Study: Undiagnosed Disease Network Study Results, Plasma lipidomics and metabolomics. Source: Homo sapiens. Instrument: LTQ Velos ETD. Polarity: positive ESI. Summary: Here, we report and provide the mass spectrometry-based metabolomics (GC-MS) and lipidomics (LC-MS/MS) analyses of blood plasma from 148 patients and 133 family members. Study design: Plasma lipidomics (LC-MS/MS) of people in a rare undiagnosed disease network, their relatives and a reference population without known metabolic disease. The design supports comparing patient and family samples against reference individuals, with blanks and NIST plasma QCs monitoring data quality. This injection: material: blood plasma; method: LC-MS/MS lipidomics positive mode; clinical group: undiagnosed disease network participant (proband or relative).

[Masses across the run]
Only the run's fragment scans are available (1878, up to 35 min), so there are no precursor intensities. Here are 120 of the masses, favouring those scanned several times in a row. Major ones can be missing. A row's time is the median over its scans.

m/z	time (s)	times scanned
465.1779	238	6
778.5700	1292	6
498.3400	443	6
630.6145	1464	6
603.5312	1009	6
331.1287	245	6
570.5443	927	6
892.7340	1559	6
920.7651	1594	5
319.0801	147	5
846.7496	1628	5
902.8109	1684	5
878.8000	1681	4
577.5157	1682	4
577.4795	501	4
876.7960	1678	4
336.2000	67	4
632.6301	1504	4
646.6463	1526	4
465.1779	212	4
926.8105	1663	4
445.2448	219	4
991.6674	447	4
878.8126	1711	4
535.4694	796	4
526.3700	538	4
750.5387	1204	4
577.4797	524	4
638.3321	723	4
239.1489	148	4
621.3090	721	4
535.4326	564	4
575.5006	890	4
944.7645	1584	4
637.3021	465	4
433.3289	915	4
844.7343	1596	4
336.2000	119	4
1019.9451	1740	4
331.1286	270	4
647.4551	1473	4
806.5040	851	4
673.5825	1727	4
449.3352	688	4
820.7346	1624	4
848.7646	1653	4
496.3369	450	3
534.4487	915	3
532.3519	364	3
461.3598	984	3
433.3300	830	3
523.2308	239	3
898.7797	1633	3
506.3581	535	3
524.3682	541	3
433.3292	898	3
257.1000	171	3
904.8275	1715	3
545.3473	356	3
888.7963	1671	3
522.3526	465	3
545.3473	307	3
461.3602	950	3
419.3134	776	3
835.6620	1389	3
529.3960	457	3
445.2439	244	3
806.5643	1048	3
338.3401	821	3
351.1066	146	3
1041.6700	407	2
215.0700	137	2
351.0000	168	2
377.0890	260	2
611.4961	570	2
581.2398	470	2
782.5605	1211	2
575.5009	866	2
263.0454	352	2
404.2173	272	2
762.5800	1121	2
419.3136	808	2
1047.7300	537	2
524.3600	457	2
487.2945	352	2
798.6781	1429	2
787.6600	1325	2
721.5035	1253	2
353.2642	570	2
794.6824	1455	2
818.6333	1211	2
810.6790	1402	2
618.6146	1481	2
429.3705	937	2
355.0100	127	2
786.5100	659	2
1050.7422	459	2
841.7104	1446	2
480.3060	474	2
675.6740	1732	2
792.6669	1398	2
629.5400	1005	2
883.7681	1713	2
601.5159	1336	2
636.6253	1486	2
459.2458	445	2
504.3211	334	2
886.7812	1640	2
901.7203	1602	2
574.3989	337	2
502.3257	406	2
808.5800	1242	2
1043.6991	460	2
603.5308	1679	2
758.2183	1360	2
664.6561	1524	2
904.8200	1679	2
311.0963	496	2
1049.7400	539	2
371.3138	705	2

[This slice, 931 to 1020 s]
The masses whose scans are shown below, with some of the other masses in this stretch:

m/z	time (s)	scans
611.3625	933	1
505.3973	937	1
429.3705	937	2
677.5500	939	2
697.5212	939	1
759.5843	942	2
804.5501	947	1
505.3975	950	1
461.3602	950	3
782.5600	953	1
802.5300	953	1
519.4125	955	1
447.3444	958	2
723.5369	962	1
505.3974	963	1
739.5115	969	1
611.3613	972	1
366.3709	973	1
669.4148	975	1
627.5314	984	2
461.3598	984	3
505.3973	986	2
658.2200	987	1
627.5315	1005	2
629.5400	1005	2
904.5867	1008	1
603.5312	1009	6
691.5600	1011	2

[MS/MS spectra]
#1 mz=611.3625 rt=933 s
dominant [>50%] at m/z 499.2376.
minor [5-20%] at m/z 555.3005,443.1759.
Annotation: Tentative composition C40H52O3P+. Class: Benzene and substituted derivatives.
Possible structures for C40H51O3P [M+H]+ (probability):
CC(C)(C)c1ccc(OP(Oc2ccc(-c3ccccc3)cc2)Oc2ccc(C(C)(C)C)cc2C(C)(C)C)c(C(C)(C)C)c1 (in silico): 0.10
something else: 0.90
Assigned peaks:
443.1759 C28H28O3P+
499.2376 C32H36O3P+
555.3005 C36H44O3P+ (C4H8 lost)

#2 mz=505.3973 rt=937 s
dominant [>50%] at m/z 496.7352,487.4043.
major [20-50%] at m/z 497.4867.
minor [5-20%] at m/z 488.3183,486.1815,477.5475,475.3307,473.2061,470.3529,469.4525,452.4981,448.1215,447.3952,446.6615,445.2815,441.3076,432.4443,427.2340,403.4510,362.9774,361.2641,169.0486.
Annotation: Tentative composition C30H53N2O4+. A better scan would help confirm this. Much of the strong signal is not assigned to this ion.

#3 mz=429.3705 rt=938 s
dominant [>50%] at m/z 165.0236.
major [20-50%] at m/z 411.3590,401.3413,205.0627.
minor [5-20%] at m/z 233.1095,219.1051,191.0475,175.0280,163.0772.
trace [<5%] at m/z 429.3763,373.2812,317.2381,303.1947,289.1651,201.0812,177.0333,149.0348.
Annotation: Tentative composition C29H49O2+. Much of the strong signal is not assigned to this ion.

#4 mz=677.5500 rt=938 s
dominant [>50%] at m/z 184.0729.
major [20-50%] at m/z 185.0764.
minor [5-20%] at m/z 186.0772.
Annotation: Likely inorganic or metal-containing ion. A better scan would help confirm this.

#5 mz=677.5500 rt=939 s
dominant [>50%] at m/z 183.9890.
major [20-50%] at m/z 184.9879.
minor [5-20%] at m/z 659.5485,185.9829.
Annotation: Likely inorganic or metal-containing ion.

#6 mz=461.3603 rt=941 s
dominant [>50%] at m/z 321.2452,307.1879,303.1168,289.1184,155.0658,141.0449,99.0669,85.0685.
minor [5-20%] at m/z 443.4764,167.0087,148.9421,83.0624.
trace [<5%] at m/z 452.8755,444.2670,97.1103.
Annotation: The ion is C29H49O4+. A better scan would help confirm this. Much of the strong signal is not assigned to this ion.

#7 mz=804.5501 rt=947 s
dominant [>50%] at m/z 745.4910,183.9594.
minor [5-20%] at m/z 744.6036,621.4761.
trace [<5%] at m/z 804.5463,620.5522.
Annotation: Tentative composition C46H79NO8P+. Another ion of the same compound would help confirm this. Much of the strong signal is not assigned to this ion.

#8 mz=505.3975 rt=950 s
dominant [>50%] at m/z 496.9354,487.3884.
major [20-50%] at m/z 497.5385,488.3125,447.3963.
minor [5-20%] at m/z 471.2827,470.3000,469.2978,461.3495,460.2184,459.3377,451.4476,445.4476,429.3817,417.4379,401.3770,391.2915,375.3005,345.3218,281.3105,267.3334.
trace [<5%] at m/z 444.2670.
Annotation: Tentative composition C30H53N2O4+. A better scan would help confirm this. Much of the strong signal is not assigned to this ion.

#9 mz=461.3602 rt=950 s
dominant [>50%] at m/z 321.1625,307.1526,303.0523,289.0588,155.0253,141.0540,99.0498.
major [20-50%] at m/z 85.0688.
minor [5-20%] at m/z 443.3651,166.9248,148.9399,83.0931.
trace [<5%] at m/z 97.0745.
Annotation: Tentative composition C29H49O4+. Much of the strong signal is not assigned to this ion.

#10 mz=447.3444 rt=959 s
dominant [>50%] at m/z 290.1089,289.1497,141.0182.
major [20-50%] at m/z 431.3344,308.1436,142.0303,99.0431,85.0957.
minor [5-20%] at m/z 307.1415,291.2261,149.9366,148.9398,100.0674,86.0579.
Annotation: Tentative composition C28H47O4+. Much of the strong signal is not assigned to this ion.

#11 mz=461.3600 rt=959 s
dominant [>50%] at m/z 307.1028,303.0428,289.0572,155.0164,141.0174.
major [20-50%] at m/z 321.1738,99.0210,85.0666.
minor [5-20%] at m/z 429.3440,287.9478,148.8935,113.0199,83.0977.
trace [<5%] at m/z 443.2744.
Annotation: Tentative composition C29H49O4+. A better scan would help confirm this. Much of the strong signal is not assigned to this ion.

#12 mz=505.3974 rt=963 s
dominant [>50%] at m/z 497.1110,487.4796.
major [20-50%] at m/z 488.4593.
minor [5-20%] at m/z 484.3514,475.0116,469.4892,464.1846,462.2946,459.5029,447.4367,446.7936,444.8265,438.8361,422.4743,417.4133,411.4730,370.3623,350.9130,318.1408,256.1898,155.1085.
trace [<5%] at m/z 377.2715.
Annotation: Tentative composition C30H53N2O4+. A better scan would help confirm this. Much of the strong signal is not assigned to this ion.

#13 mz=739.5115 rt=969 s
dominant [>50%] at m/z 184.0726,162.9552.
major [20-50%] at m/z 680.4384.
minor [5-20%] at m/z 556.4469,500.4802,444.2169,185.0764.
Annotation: Probably SM 34:2;O2, C39H77N2O6P, as [M+K]+.
Assigned peaks:
162.9552 C2H5KO4P+
500.4802 C34H62NO+
680.4384 C36H68KNO6P+ (C3H9N lost)

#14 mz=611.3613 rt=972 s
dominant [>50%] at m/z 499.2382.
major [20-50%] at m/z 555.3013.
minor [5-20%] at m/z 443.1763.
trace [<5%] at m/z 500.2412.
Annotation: Tentative composition C40H52O3P+. Class: Benzene and substituted derivatives.
Possible structures for C40H51O3P [M+H]+ (probability):
CC(C)(C)c1ccc(OP(Oc2ccc(-c3ccccc3)cc2)Oc2ccc(C(C)(C)C)cc2C(C)(C)C)c(C(C)(C)C)c1 (in silico): 0.10
something else: 0.90
Assigned peaks:
443.1763 C28H28O3P+
499.2382 C32H36O3P+
555.3013 C36H44O3P+ (C4H8 lost)

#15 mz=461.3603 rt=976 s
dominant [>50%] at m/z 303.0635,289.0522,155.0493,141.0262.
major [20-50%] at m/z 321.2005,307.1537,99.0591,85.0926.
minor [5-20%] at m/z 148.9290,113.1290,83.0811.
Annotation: Tentative composition C29H49O4+. A better scan would help confirm this. Much of the strong signal is not assigned to this ion.

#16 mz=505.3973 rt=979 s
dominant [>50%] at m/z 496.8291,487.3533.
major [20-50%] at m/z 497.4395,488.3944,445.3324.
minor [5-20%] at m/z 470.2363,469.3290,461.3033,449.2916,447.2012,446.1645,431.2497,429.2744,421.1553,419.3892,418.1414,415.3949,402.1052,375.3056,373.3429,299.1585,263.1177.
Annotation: Tentative composition C30H53N2O4+. A better scan would help confirm this. Much of the strong signal is not assigned to this ion.

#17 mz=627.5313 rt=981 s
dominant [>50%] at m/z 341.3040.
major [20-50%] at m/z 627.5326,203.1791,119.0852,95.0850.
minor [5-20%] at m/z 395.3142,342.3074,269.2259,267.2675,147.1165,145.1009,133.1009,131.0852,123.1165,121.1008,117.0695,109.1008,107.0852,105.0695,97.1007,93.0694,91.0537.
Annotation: Tentative composition C41H71O4+.
Assigned peaks:
91.0537 C7H7+
93.0694 C7H9+
95.0850 C7H11+
97.1007 C7H13+
105.0695 C8H9+
107.0852 C8H11+
109.1008 C8H13+
117.0695 C9H9+
119.0852 C9H11+
121.1008 C9H13+
123.1165 C9H15+
131.0852 C10H11+
133.1009 C10H13+
145.1009 C11H13+
147.1165 C11H15+
203.1791 C15H23+
267.2675 C18H35O+
269.2259 C20H29+
341.3040 C21H41O3+
395.3142 C24H43O4+
627.5326 precursor

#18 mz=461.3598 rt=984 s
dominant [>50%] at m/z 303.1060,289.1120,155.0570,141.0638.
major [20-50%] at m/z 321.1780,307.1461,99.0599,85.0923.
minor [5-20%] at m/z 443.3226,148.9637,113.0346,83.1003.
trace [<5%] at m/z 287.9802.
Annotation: Tentative composition C29H49O4+. A better scan would help confirm this. Much of the strong signal is not assigned to this ion.

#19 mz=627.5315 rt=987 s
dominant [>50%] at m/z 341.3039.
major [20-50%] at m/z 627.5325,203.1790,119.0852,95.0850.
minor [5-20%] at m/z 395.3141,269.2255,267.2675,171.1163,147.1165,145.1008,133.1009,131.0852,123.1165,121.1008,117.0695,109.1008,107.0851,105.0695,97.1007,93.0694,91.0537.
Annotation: Tentative composition C41H71O4+.
Assigned peaks:
91.0537 C7H7+
93.0694 C7H9+
95.0850 C7H11+
97.1007 C7H13+
105.0695 C8H9+
107.0851 C8H11+
109.1008 C8H13+
117.0695 C9H9+
119.0852 C9H11+
121.1008 C9H13+
123.1165 C9H15+
131.0852 C10H11+
133.1009 C10H13+
145.1008 C11H13+
147.1165 C11H15+
171.1163 C13H15+
203.1790 C15H23+
267.2675 C18H35O+
269.2255 C20H29+
341.3039 C21H41O3+
395.3141 C24H43O4+
627.5325 precursor

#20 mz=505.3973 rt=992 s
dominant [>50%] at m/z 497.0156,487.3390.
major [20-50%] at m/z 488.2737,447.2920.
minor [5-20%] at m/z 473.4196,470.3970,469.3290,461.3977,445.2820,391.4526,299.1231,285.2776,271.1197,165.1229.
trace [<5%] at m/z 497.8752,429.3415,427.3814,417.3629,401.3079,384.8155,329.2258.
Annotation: Tentative composition C30H53N2O4+. A better scan would help confirm this. Much of the strong signal is not assigned to this ion.

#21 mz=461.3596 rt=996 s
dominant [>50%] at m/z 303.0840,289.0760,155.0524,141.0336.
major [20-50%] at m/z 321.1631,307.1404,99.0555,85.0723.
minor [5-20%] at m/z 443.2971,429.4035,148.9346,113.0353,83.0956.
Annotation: Tentative composition C29H49O4+. A better scan would help confirm this. Much of the strong signal is not assigned to this ion.

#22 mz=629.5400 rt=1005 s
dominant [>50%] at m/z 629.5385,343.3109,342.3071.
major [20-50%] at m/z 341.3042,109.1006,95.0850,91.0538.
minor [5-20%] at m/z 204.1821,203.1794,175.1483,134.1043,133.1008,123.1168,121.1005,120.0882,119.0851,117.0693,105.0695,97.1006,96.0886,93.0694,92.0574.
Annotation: Low-mass fragments fit 133.1008 C10H13+, 123.1168 C9H15+, 121.1005 C9H13+, 119.0851 C9H11+, 117.0693 C9H9+, 109.1006 C8H13+, 105.0695 C8H9+, 97.1006 C7H13+, 95.0850 C7H11+, 93.0694 C7H9+, 91.0538 C7H7+. No formula scored well. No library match.

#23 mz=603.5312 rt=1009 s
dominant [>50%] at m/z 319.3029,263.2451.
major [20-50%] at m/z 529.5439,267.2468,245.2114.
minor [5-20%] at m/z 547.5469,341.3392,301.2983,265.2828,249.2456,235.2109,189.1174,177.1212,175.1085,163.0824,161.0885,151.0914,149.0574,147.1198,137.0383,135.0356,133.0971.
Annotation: Tentative composition C39H71O4+.

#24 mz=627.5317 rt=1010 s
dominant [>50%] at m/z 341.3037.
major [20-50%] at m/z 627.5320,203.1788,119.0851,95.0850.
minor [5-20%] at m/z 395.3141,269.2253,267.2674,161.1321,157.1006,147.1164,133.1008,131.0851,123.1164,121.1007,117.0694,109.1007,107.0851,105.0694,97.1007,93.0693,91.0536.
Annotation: Tentative composition C41H71O4+.
Assigned peaks:
91.0536 C7H7+
93.0693 C7H9+
95.0850 C7H11+
97.1007 C7H13+
105.0694 C8H9+
107.0851 C8H11+
109.1007 C8H13+
117.0694 C9H9+
119.0851 C9H11+
121.1007 C9H13+
123.1164 C9H15+
131.0851 C10H11+
133.1008 C10H13+
147.1164 C11H15+
157.1006 C12H13+
161.1321 C12H17+
203.1788 C15H23+
267.2674 C18H35O+
269.2253 C20H29+
341.3037 C21H41O3+
395.3141 C24H43O4+
627.5320 precursor

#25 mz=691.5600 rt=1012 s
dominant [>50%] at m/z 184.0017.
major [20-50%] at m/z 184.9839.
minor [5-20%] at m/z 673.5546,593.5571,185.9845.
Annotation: Likely inorganic or metal-containing ion. A better scan would help confirm this.

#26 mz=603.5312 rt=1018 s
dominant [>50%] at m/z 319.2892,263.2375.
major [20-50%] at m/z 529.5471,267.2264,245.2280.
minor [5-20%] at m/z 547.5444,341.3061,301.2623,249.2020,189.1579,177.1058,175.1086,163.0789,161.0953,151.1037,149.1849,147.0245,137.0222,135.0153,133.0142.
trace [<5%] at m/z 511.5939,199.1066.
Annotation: Tentative composition C39H71O4+.

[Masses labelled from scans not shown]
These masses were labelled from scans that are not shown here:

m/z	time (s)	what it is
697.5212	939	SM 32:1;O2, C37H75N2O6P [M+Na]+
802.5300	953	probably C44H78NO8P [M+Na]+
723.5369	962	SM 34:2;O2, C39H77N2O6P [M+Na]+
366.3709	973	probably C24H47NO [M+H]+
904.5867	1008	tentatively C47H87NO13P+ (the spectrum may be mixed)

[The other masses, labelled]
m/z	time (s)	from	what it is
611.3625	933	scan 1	tentatively C40H52O3P+
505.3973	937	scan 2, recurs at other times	tentatively C30H53N2O4+ (the spectrum may be mixed) (perhaps background, or a peak's tail)
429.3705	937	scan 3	tentatively C29H49O2+ (the spectrum may be mixed)
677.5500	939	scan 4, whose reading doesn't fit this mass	unknown
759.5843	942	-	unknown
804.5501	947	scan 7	tentatively C46H79NO8P+ (the spectrum may be mixed)
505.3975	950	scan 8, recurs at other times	tentatively C30H53N2O4+ (the spectrum may be mixed) (perhaps background, or a peak's tail)
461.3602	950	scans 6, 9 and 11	probably C29H49O4+ (the spectrum may be mixed)
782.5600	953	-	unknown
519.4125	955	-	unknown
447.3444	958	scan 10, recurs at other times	tentatively C28H47O4+ (the spectrum may be mixed) (perhaps background, or a peak's tail)
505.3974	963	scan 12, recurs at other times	tentatively C30H53N2O4+ (the spectrum may be mixed) (perhaps background, or a peak's tail)
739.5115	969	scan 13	likely SM 34:2;O2, C39H77N2O6P [M+K]+
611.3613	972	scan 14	tentatively C40H52O3P+
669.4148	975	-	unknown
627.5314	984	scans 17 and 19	tentatively C41H71O4+
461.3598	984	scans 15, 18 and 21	tentatively C29H49O4+ (the spectrum may be mixed)
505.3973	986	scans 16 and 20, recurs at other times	tentatively C30H53N2O4+ (the spectrum may be mixed) (perhaps background, or a peak's tail)
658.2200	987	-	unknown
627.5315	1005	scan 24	tentatively C41H71O4+
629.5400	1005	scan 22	unknown
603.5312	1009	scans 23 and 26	tentatively C39H71O4+
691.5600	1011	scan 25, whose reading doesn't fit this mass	unknown